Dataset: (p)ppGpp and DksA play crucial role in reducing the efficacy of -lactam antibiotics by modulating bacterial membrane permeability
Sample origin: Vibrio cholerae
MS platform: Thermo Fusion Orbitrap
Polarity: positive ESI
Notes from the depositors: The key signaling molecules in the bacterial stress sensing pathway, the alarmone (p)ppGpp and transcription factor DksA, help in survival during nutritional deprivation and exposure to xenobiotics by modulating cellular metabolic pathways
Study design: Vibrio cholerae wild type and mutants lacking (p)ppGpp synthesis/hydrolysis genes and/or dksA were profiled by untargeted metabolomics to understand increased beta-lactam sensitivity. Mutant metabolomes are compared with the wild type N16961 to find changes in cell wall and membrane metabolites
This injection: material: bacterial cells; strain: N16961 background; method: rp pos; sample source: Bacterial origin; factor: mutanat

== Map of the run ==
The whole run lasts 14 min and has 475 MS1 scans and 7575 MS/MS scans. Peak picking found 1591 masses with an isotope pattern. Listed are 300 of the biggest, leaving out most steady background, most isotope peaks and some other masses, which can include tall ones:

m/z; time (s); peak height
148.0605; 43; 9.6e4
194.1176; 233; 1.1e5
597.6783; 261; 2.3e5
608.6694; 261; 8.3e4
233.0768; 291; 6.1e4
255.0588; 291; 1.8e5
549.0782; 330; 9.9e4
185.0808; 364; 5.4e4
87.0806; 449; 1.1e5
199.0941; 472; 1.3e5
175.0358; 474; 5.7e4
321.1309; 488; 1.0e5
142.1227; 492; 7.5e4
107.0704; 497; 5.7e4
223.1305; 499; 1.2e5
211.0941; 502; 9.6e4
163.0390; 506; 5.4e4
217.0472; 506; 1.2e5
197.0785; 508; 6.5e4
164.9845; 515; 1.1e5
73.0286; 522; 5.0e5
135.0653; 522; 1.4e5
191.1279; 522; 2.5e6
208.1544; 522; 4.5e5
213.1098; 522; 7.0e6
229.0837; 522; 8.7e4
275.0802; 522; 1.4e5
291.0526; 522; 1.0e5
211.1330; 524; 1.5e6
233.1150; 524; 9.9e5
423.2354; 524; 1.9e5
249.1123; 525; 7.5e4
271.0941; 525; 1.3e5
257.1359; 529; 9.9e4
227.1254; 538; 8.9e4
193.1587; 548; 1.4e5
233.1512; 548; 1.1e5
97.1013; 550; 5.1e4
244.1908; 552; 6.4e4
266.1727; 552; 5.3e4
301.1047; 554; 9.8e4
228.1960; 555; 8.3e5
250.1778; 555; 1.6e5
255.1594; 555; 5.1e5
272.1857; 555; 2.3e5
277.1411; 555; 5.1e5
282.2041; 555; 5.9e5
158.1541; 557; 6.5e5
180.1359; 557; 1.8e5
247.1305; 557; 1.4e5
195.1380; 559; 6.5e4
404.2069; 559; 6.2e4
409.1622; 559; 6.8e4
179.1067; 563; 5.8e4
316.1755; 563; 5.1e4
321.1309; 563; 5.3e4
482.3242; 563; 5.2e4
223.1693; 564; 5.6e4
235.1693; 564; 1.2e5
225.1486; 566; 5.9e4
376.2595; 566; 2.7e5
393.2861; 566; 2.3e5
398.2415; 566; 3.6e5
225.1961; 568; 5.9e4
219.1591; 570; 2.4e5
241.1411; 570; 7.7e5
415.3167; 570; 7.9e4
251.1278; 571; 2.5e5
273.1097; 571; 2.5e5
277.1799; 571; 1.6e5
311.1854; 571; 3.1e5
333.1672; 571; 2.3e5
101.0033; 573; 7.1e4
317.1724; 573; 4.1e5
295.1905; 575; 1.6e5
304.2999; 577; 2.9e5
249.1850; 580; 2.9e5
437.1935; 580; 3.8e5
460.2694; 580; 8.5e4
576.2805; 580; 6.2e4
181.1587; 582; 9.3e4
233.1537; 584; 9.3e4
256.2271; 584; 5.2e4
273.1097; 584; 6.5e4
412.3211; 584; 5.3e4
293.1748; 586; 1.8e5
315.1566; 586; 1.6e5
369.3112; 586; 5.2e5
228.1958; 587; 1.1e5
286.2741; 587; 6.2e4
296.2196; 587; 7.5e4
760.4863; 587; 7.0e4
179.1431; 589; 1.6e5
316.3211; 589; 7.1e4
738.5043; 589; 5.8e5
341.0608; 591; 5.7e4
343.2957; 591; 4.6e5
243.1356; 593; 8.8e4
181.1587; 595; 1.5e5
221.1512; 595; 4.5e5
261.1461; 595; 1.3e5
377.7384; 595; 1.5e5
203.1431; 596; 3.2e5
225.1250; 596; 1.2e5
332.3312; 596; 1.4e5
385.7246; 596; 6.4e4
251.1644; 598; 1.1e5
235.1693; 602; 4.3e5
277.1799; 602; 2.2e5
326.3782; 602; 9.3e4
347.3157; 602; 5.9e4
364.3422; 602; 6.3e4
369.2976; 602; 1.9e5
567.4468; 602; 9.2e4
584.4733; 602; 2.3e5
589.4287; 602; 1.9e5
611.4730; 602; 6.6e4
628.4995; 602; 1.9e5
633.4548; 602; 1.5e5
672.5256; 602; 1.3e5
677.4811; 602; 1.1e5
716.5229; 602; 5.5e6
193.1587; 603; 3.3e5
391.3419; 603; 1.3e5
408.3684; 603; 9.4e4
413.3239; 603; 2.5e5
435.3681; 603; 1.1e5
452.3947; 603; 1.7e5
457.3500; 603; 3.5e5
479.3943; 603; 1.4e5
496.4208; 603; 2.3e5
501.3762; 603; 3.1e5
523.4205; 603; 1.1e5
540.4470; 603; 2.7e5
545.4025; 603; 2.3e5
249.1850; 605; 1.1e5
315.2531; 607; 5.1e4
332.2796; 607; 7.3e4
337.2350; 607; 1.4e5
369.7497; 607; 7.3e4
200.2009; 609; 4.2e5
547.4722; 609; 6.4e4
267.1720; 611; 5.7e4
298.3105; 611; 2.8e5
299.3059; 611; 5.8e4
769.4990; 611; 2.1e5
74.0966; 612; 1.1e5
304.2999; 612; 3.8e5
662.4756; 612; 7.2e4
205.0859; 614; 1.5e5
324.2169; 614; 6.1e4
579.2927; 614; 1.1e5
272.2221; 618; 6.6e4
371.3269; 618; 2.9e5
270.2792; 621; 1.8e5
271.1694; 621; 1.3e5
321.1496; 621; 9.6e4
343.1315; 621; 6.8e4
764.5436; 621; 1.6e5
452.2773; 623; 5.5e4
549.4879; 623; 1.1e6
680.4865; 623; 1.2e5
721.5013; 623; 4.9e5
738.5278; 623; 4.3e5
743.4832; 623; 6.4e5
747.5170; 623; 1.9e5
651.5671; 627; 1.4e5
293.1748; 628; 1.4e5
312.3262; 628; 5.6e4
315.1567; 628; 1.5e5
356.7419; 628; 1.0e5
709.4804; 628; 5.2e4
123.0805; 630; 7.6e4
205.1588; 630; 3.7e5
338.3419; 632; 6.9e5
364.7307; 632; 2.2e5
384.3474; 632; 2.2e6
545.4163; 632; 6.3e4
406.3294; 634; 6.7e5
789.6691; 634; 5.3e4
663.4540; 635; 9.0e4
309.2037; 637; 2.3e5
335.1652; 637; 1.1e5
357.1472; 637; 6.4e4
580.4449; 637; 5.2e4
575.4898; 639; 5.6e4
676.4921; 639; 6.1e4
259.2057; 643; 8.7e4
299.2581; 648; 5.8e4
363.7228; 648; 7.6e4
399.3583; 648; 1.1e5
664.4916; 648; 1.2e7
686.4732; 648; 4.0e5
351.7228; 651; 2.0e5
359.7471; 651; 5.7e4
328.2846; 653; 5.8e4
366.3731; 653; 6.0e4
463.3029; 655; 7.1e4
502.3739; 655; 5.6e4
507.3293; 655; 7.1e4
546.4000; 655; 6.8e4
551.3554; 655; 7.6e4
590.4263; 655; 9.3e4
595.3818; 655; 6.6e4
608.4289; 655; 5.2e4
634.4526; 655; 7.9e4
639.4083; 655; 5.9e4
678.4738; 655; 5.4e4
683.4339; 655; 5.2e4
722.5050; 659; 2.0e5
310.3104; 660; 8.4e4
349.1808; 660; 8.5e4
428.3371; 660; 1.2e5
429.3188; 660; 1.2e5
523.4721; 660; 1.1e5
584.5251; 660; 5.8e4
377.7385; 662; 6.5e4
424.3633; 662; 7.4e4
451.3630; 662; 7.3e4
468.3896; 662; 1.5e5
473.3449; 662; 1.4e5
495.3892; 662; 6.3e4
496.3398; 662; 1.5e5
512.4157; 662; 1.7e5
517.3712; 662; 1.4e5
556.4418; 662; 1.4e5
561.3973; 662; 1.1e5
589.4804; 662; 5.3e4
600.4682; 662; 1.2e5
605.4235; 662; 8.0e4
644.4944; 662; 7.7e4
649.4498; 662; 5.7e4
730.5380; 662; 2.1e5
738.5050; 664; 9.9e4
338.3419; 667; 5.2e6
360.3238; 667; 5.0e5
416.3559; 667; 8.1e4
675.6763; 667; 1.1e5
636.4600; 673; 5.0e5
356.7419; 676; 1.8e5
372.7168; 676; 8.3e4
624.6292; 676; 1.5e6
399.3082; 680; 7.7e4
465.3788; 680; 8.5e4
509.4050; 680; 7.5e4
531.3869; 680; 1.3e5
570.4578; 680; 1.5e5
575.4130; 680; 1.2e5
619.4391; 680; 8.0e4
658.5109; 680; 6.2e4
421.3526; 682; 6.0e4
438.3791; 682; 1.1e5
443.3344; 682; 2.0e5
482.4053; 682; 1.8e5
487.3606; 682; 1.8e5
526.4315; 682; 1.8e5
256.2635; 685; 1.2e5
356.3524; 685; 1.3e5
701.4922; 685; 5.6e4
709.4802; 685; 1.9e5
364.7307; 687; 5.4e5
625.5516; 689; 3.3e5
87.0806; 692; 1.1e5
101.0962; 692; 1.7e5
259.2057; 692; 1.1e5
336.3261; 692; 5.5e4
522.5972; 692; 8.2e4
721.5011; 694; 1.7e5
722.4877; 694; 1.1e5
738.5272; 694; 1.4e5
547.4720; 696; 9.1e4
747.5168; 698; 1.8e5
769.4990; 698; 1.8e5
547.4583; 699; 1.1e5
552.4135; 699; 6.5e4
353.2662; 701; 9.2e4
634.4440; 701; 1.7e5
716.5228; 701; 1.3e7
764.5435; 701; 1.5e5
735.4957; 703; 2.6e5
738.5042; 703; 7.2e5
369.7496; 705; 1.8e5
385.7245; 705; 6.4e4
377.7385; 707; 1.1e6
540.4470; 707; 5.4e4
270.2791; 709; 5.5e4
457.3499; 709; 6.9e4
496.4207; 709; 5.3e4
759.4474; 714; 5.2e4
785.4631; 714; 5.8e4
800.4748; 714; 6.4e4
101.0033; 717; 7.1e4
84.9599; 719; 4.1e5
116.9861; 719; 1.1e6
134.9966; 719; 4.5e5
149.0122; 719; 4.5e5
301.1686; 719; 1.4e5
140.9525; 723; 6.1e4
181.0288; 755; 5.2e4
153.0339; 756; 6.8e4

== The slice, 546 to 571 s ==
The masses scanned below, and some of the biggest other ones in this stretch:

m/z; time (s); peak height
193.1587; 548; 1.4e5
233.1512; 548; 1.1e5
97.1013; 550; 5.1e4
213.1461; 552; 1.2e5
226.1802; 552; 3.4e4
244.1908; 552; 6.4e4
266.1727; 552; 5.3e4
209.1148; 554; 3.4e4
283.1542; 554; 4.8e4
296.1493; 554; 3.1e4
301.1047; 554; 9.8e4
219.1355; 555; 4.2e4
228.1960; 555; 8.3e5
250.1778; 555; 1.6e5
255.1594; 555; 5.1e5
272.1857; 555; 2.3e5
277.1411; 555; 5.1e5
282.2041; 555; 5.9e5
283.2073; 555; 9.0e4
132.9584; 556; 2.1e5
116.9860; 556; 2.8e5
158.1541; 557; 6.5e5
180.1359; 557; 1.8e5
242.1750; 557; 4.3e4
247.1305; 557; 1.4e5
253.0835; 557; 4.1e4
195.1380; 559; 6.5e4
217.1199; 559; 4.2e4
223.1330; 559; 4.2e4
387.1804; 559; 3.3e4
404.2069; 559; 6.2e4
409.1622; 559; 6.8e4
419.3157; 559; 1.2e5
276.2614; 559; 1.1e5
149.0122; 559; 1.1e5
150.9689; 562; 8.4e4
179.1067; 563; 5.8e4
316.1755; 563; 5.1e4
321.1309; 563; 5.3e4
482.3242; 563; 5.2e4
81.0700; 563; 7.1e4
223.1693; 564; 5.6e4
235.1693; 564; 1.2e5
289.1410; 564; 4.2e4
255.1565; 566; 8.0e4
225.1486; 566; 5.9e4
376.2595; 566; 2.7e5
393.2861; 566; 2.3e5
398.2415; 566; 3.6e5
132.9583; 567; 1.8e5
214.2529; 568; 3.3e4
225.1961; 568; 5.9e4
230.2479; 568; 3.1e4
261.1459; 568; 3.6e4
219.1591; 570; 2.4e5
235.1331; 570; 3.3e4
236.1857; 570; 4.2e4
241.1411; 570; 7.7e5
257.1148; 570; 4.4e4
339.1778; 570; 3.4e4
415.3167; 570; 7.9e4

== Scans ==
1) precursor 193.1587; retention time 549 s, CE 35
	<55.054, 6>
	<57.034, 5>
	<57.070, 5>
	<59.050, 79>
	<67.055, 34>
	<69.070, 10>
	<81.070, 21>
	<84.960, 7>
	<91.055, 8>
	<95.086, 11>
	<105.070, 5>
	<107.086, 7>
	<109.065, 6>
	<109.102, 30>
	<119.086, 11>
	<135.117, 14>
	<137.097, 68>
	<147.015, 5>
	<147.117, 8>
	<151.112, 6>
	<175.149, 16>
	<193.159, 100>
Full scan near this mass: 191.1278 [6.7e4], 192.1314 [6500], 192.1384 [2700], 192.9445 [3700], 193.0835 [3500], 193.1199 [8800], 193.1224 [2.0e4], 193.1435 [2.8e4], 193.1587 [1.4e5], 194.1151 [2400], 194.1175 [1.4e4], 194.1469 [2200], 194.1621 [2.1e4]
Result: Ion formula C13H21O+; adduct and structure open. May be an in-source fragment. (p = 1.00).
Fragment ions:
- 193.159: precursor
- 175.149: C13H19+
- 151.112: C10H15O+
- 147.117: C11H15+
- 137.097: C9H13O+
- 135.117: C10H15+
- 119.086: C9H11+
- 109.102: C8H13+
- 109.065: C7H9O+
- 107.086: C8H11+
- 105.070: C8H9+
- 95.086: C7H11+
- 91.055: C7H7+
- 81.070: C6H9+
- 69.070: C5H9+
- 67.055: C5H7+
- 59.050: C3H7O+
- 57.070: C4H9+
- 57.034: C3H5O+
- 55.054: C4H7+

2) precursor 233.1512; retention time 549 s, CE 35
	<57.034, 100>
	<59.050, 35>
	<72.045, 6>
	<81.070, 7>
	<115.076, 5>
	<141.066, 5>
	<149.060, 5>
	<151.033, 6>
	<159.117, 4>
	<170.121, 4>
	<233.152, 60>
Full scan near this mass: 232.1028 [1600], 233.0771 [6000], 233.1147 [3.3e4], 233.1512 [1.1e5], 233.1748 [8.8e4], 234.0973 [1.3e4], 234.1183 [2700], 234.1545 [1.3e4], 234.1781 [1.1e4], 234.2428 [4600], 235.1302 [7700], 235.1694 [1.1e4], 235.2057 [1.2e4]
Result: Ion formula C13H22NaO2+; adduct and structure open. Another ion of the same compound would help confirm this. (p = 0.96).
Fragment ions:
- 233.152: precursor
- 159.117: C12H15+
- 115.076: C6H11O2+
- 81.070: C6H9+
- 59.050: C3H7O+
- 57.034: C3H5O+

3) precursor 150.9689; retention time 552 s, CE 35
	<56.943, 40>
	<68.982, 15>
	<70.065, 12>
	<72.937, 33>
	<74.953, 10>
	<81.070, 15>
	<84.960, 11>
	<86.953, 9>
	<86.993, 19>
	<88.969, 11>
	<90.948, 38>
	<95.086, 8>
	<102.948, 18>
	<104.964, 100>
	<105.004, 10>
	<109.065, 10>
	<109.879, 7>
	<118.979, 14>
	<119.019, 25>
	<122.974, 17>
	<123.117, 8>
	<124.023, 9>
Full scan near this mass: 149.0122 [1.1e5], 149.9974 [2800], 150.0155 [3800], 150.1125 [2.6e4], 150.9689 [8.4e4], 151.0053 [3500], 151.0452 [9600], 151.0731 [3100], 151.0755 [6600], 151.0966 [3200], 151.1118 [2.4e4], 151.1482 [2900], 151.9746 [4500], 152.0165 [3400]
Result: Mass differences fit CO to 122.974, CH2O2 to 104.964, C2H4O2 to 90.948.

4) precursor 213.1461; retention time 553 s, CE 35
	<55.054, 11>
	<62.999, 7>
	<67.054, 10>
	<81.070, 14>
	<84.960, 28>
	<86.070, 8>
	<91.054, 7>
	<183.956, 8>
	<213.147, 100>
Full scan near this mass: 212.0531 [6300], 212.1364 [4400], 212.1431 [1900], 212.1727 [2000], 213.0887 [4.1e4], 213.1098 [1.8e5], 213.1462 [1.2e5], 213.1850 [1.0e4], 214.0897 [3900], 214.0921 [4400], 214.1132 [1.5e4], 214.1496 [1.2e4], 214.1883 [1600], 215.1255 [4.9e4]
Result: No confident match or formula. The spectrum may be mixed.

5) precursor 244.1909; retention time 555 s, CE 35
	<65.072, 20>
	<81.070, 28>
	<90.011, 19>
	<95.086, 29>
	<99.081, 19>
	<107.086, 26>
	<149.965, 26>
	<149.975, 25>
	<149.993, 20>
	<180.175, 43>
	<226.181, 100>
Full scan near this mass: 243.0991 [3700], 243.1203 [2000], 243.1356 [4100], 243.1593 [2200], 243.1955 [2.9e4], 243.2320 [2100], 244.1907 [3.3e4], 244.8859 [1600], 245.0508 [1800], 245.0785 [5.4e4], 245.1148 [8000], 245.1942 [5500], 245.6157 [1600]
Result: Tentatively N-Undecanoylglycine, CCCCCCCCCCC(=O)NCC(=O)O or a related isomer (C13H25NO3, [M+H]+). (p = 0.69).
Fragment ions:
- 226.181: C13H24NO2+
- 180.175: C12H22N+
- 107.086: C8H11+
- 99.081: C6H11O+
- 95.086: C7H11+
- 81.070: C6H9+

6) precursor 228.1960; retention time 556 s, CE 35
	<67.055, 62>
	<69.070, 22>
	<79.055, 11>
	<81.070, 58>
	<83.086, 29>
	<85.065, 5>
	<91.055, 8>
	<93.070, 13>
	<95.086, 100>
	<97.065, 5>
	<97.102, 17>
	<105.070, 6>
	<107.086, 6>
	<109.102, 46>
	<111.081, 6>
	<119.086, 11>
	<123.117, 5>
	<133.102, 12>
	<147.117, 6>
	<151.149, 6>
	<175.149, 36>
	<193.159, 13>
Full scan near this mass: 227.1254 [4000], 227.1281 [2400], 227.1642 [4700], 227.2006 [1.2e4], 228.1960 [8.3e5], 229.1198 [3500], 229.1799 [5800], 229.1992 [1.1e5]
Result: Ion formula C13H26NO2+; adduct and structure open. (p = 1.00).
Fragment ions:
- 193.159: C13H21O+
- 175.149: C13H19+
- 151.149: C11H19+
- 147.117: C11H15+
- 133.102: C10H13+
- 123.117: C9H15+
- 119.086: C9H11+
- 111.081: C7H11O+
- 109.102: C8H13+
- 107.086: C8H11+
- 105.070: C8H9+
- 97.102: C7H13+
- 97.065: C6H9O+
- 95.086: C7H11+
- 93.070: C7H9+
- 91.055: C7H7+
- 85.065: C5H9O+
- 83.086: C6H11+
- 81.070: C6H9+
- 79.055: C6H7+
- 69.070: C5H9+
- 67.055: C5H7+

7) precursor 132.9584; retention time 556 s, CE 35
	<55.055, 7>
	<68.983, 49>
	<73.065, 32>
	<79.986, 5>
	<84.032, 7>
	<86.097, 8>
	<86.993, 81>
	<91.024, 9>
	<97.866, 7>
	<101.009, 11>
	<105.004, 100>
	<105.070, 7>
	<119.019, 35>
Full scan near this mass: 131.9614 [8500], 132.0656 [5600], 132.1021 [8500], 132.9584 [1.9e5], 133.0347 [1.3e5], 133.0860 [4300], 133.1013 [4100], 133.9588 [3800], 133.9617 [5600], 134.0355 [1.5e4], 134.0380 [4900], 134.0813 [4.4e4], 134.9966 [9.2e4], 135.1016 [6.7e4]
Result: Unassigned.

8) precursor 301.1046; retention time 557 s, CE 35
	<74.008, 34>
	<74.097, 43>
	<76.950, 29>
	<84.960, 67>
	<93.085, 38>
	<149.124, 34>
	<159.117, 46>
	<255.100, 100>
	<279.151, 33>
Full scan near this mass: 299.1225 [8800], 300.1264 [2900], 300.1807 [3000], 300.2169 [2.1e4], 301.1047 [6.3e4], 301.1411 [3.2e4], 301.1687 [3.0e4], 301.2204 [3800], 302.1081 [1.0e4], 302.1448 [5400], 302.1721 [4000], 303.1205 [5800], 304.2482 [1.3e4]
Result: Tentative composition C15H18NaO5+. The spectrum may be mixed.

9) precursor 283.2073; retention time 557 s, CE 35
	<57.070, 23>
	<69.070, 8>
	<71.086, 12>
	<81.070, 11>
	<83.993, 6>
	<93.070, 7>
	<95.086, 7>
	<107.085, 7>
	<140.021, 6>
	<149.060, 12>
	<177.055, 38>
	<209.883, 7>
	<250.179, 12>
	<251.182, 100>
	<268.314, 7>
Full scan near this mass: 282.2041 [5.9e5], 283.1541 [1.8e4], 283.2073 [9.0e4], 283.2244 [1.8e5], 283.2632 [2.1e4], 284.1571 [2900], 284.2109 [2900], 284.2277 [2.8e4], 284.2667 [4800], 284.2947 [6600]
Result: Mass differences fit CH4O to 251.182. Low-mass fragments fit 107.085 C8H11+, 95.086 C7H11+, 93.070 C7H9+, 81.070 C6H9+, 71.086 C5H11+, 69.070 C5H9+, 57.070 C4H9+. The spectrum may be mixed.

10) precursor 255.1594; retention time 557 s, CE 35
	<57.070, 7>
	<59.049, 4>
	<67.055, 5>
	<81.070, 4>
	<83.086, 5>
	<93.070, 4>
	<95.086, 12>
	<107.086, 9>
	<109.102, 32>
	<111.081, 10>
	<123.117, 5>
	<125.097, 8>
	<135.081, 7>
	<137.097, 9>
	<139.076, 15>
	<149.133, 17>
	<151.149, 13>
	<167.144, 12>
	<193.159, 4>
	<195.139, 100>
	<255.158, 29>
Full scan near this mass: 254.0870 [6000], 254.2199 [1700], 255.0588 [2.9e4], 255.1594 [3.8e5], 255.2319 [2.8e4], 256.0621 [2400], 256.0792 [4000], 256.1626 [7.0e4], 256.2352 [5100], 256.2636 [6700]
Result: Ion formula C14H23O4+; adduct and structure open. (p = 0.99).
Fragment ions:
- 255.158: precursor
- 195.139: C12H19O2+
- 193.159: C13H21O+
- 167.144: C11H19O+
- 151.149: C11H19+
- 149.133: C11H17+
- 139.076: C8H11O2+
- 137.097: C9H13O+
- 135.081: C9H11O+
- 125.097: C8H13O+
- 123.117: C9H15+
- 111.081: C7H11O+
- 109.102: C8H13+
- 107.086: C8H11+
- 95.086: C7H11+
- 93.070: C7H9+
- 83.086: C6H11+
- 81.070: C6H9+
- 67.055: C5H7+
- 59.049: C3H7O+
- 57.070: C4H9+

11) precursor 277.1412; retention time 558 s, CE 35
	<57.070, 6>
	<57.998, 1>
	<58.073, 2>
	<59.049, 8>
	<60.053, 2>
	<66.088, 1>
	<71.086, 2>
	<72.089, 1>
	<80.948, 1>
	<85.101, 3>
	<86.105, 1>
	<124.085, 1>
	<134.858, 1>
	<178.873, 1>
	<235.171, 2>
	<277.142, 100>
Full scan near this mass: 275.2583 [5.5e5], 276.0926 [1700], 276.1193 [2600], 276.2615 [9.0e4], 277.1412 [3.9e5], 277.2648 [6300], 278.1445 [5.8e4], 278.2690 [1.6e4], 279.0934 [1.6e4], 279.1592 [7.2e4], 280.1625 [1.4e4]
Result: Comes out with scan 10, and the two masses fit one molecule, C14H22O4, as [M+H]+ there and [M+Na]+ here. That would make the ion C14H22NaO4+.
Fragment ions:
- 277.142: precursor
- 85.101: C6H13+
- 71.086: C5H11+
- 59.049: C3H7O+
- 57.070: C4H9+

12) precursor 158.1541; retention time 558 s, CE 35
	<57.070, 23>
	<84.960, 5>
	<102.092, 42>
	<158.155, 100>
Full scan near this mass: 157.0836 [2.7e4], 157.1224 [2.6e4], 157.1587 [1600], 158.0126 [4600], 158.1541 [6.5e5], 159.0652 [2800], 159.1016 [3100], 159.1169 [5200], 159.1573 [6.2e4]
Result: Likely formula C9H19NO ([M+H]+, ion C9H20NO+). (p = 0.96).
Fragment ions:
- 158.155: precursor
- 102.092: C5H12NO+
- 57.070: C4H9+

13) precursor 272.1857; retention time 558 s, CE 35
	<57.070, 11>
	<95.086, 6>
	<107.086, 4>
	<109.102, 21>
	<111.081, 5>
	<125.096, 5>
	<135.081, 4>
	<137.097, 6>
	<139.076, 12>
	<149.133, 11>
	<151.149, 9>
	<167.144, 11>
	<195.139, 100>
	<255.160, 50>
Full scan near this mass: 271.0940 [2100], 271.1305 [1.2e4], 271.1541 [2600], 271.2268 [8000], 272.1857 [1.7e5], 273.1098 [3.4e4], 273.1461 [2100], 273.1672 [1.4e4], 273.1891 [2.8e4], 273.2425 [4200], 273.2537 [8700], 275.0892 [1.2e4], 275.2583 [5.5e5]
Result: Appears at about the same time as scan 10, and together they fit one molecule, C14H22O4, as [M+H]+ there and [M+NH4]+ here. The ion is then C14H26NO4+.
Fragment ions:
- 255.160: C14H23O4+
- 195.139: C12H19O2+
- 167.144: C11H19O+
- 151.149: C11H19+
- 149.133: C11H17+
- 139.076: C8H11O2+
- 137.097: C9H13O+
- 135.081: C9H11O+
- 125.096: C8H13O+
- 111.081: C7H11O+
- 109.102: C8H13+
- 107.086: C8H11+
- 95.086: C7H11+
- 57.070: C4H9+

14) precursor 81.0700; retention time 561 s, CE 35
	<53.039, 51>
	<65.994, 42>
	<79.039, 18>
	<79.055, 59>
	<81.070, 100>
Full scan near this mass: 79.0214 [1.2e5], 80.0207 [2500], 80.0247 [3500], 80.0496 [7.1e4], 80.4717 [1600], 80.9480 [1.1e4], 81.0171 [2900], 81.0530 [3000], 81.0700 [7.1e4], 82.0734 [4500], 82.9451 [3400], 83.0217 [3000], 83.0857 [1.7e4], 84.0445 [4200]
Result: Tentative composition C6H9+.

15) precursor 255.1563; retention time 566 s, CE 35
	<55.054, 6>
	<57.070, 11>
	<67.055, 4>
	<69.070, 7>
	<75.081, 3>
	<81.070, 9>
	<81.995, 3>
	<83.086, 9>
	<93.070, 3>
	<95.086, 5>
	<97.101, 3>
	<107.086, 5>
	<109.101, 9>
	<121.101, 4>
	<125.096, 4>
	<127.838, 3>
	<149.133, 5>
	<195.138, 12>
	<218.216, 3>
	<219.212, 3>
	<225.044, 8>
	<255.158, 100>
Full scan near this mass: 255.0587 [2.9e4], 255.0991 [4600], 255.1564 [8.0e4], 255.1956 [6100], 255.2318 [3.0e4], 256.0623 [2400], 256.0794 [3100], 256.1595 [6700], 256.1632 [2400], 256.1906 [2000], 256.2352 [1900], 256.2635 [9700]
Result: Likely formula C12H24O4 ([M+Na]+, ion C12H24NaO4+). A better scan would help confirm this. (p = 0.70).
Fragment ions:
- 255.158: precursor
- 195.138: C12H19O2+
- 149.133: C11H17+
- 125.096: C8H13O+
- 121.101: C9H13+
- 109.101: C8H13+
- 107.086: C8H11+
- 97.101: C7H13+
- 95.086: C7H11+
- 93.070: C7H9+
- 83.086: C6H11+
- 81.070: C6H9+
- 75.081: C4H11O+
- 69.070: C5H9+
- 67.055: C5H7+
- 57.070: C4H9+
- 55.054: C4H7+

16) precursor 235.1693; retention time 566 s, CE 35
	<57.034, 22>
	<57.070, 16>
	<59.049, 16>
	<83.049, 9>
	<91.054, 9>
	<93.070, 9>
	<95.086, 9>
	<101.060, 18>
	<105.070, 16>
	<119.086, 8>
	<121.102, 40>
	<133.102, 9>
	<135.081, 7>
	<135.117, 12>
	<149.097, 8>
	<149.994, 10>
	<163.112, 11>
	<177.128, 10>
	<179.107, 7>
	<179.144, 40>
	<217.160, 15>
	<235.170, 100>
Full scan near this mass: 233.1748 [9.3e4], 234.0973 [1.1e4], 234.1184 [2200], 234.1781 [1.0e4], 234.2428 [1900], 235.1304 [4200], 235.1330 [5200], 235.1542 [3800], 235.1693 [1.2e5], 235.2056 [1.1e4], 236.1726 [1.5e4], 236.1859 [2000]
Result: Ion formula C15H23O2+; adduct and structure open. (p = 0.99).
Fragment ions:
- 235.170: precursor
- 217.160: C15H21O+
- 179.144: C12H19O+
- 179.107: C11H15O2+
- 177.128: C12H17O+
- 163.112: C11H15O+
- 149.097: C10H13O+
- 135.117: C10H15+
- 135.081: C9H11O+
- 133.102: C10H13+
- 121.102: C9H13+
- 119.086: C9H11+
- 105.070: C8H9+
- 101.060: C5H9O2+
- 95.086: C7H11+
- 93.070: C7H9+
- 91.054: C7H7+
- 83.049: C5H7O+
- 59.049: C3H7O+
- 57.070: C4H9+
- 57.034: C3H5O+

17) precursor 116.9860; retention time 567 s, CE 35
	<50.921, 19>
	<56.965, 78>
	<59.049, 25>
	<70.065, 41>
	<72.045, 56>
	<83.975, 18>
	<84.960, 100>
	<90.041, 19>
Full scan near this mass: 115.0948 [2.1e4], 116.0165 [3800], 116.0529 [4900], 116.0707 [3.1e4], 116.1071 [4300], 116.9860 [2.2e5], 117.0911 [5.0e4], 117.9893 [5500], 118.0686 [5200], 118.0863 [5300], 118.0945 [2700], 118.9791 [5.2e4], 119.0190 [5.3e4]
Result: Reads as inorganic or metal-containing ion. A better scan would help confirm this. (p = 0.78)

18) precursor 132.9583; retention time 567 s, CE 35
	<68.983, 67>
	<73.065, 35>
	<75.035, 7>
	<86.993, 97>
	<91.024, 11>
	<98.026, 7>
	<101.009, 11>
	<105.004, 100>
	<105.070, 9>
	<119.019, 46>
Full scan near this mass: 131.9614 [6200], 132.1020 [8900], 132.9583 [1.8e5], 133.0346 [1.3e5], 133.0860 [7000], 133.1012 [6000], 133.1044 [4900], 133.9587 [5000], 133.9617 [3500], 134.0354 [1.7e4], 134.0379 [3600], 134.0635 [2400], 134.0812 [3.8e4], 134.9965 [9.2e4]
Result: No confident match or formula.

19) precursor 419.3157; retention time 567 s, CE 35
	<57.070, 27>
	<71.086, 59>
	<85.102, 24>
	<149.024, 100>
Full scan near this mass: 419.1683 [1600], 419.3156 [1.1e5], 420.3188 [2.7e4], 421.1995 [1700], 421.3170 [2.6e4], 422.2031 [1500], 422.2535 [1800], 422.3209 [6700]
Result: Tentative formulas, best first: C26H43O4+, score 0.72. If right, neutral C26H42O4, [M+H]+. If C26H43O4+: assigned product ions: 149.024 C8H5O3+, 85.102 C6H13+, 71.086 C5H11+, 57.070 C4H9+. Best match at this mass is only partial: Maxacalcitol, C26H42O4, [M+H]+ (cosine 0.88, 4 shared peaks).

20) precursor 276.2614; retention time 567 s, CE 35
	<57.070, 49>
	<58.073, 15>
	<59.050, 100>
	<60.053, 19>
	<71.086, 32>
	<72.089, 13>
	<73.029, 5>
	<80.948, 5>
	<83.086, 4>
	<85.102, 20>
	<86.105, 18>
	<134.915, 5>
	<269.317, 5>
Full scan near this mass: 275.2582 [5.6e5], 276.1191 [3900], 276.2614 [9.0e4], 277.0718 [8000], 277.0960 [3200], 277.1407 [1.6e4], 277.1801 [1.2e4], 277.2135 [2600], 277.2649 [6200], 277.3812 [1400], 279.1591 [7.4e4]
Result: Likely formula C16H34O3 ([M+H]+, ion C16H35O3+). What was isolated is the M+1 isotope of that ion. (p = 0.92)

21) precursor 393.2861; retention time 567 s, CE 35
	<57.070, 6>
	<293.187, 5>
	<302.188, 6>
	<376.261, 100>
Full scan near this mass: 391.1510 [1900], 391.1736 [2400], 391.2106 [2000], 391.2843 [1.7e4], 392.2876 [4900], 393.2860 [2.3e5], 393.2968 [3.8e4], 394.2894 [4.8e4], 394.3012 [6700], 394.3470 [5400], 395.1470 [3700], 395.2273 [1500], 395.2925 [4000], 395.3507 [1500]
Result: [M+NH4]+ of C21H33N3O3; best candidate, uncertain: CC(C)(C)C(=O)Nc1cc(NC(=O)C(C)(C)C)cc(NC(=O)C(C)(C)C)c1. (p = 0.66).
Fragment ions:
- 376.261: C21H34N3O3+
- 293.187: C16H25N2O3+
- 57.070: C4H9+
Ranked candidates for C21H33N3O3 [M+NH4]+:
- CC(C)(C)C(=O)Nc1cc(NC(=O)C(C)(C)C)cc(NC(=O)C(C)(C)C)c1, p=0.66
- N-[3,5-bis(2-methylbutanoylamino)phenyl]-2-methylbutanamide, CCC(C)C(=O)Nc1cc(NC(=O)C(C)CC)cc(NC(=O)C(C)CC)c1, p=0.05
- something else, p=0.29

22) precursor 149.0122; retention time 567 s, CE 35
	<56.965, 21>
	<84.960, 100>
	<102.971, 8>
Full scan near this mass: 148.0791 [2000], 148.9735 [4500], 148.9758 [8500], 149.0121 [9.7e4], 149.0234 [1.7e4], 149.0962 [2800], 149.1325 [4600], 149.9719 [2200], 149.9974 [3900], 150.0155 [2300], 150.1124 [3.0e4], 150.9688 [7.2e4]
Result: Reads as calcium adduct ion (CaC3H9O4+). (p = 0.96)

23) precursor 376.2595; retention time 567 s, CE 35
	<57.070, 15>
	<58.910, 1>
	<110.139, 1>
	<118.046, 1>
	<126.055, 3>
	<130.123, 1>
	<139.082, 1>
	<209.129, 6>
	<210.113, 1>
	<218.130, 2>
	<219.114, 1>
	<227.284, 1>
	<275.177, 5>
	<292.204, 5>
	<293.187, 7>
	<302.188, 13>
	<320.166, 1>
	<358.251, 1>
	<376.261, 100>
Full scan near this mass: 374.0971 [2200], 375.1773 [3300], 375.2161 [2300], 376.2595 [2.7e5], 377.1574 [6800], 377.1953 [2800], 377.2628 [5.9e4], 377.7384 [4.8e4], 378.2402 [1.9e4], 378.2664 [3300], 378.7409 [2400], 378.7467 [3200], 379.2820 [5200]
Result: Comes out with scan 21, and together they fit one molecule, C21H33N3O3, as [M+NH4]+ there and [M+H]+ here. The ion is then C21H34N3O3+.
Fragment ions:
- 376.261: precursor
- 358.251: C21H32N3O2+
- 302.188: C17H24N3O2+
- 293.187: C16H25N2O3+
- 292.204: C16H26N3O2+
- 275.177: C16H23N2O2+
- 219.114: C12H15N2O2+
- 218.130: C12H16N3O+
- 210.113: C11H16NO3+
- 209.129: C11H17N2O2+
- 130.123: C7H16NO+
- 126.055: C6H8NO2+
- 57.070: C4H9+

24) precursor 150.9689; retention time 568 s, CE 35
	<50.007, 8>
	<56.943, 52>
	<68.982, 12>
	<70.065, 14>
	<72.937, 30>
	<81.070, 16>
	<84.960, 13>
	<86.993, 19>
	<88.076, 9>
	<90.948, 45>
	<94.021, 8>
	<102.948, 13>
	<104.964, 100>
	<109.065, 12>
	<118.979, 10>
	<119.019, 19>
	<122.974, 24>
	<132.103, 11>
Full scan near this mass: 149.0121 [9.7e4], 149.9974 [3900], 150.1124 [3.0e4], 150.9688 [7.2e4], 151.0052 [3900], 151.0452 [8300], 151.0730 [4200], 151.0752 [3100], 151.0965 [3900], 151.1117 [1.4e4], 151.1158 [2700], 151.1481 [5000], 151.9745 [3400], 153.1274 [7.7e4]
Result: Reads as inorganic or metal-containing ion. (p = 0.80)

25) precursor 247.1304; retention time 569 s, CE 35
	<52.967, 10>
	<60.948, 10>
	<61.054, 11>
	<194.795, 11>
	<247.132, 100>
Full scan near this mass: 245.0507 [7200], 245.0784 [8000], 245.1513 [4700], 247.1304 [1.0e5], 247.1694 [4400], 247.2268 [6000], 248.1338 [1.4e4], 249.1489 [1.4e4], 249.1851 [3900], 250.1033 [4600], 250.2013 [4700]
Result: Tentative composition C13H20NaO3+. A better scan would help confirm this.

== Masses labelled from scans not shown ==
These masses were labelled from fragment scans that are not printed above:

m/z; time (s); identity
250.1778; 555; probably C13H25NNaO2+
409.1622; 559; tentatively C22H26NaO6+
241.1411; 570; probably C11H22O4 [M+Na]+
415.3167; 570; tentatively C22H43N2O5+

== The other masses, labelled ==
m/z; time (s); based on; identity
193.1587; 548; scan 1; C13H21O+
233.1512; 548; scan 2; probably C13H22NaO2+
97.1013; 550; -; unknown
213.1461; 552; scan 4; unknown
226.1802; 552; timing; probably [M+H-H2O]+ of the molecule that gives 244.1908 (tentatively N-Undecanoylglycine or an isomer)
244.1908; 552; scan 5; tentatively N-Undecanoylglycine or an isomer, C13H25NO3 [M+H]+
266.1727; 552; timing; probably [M+Na]+ of the molecule that gives 244.1908 (tentatively N-Undecanoylglycine or an isomer)
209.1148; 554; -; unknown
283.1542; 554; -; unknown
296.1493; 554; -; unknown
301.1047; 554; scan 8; tentatively C15H18NaO5+ (the spectrum may be mixed)
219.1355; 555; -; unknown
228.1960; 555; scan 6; C13H26NO2+
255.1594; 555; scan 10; C14H23O4+, which with 277.1411 and 272.1857 fits [M+H]+ of C14H22O4
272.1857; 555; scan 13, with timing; probably [M+NH4]+ of the molecule that gives 255.1594 (C14H22O4)
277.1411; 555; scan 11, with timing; probably [M+Na]+ of the molecule that gives 255.1594 (C14H22O4)
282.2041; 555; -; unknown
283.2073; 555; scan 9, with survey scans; probably an isotope peak of 282.2041
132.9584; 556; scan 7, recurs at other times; unknown (perhaps background, or a peak's tail)
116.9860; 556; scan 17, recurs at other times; probably an inorganic or metal-containing ion (perhaps background, or a peak's tail)
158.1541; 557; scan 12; probably C9H19NO [M+H]+
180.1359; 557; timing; probably [M+Na]+ of the molecule that gives 158.1541 (C9H19NO)
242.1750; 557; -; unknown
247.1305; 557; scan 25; tentatively C13H20NaO3+
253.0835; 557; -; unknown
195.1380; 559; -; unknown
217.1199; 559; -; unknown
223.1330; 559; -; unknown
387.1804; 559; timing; probably [M+H]+ of the molecule that gives 409.1622 (tentatively C22H26O6)
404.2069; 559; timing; probably [M+NH4]+ of the molecule that gives 409.1622 (tentatively C22H26O6)
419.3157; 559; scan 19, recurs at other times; unknown (perhaps background, or a peak's tail)
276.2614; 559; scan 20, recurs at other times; perhaps an isotope peak of C16H35O3+ (perhaps background, or a peak's tail)
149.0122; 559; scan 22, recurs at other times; probably a calcium adduct ion (perhaps background, or a peak's tail)
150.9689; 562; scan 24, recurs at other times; probably an inorganic or metal-containing ion (perhaps background, or a peak's tail)
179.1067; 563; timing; probably an in-source fragment of the molecule that gives 235.1693 (C15H23O2+)
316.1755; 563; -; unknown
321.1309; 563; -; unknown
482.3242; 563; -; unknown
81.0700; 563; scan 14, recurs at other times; tentatively C6H9+ (perhaps background, or a peak's tail)
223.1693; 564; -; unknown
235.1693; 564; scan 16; C15H23O2+
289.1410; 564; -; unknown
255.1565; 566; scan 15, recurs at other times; probably C12H24O4 [M+Na]+ (perhaps background, or a peak's tail)
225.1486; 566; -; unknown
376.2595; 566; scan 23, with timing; probably [M+H]+ of the molecule that gives 393.2861 (C21H33N3O3), usually a lab contaminant
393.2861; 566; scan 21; tentatively CC(C)(C)C(=O)Nc1cc(NC(=O)C(C)(C)C)cc(NC(=O)C(C)(C)C)c1, C21H33N3O3 [M+NH4]+, usually a lab contaminant
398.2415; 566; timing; probably [M+Na]+ of the molecule that gives 393.2861 (C21H33N3O3), usually a lab contaminant
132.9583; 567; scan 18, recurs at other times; unknown (perhaps background, or a peak's tail)
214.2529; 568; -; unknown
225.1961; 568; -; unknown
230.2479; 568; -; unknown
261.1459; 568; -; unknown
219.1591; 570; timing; probably [M+H]+ of the molecule that gives 241.1411 (C11H22O4)
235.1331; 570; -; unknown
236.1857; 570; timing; probably [M+NH4]+ of the molecule that gives 241.1411 (C11H22O4)
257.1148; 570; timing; probably [M+K]+ of the molecule that gives 241.1411 (C11H22O4)
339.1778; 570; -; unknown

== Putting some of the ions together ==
- At 552 s, 3 masses probably come from one molecule, tentatively N-Undecanoylglycine or an isomer (C13H25NO3): 244.1908 [M+H]+, 266.1727 [M+Na]+ and 226.1802 [M+H-H2O]+.
- At 555 s, 3 masses probably come from one molecule, C14H22O4: 255.1594 [M+H]+, 277.1411 [M+Na]+ and 272.1857 [M+NH4]+.
- At 557 s, 2 masses probably come from one molecule, C9H19NO: 158.1541 [M+H]+ and 180.1359 [M+Na]+.
- At 559 s, 3 masses probably come from one molecule, C22H26O6: 409.1622 [M+Na]+, 387.1804 [M+H]+ and 404.2069 [M+NH4]+.
- At 566 s, 3 masses probably come from one molecule, tentatively CC(C)(C)C(=O)Nc1cc(NC(=O)C(C)(C)C)cc(NC(=O)C(C)(C)C)c1 (C21H33N3O3), usually a lab contaminant: 393.2861 [M+NH4]+, 376.2595 [M+H]+ and 398.2415 [M+Na]+.
- At 570 s, 4 masses probably come from one molecule, C11H22O4: 241.1411 [M+Na]+, 219.1591 [M+H]+, 236.1857 [M+NH4]+ and 257.1148 [M+K]+.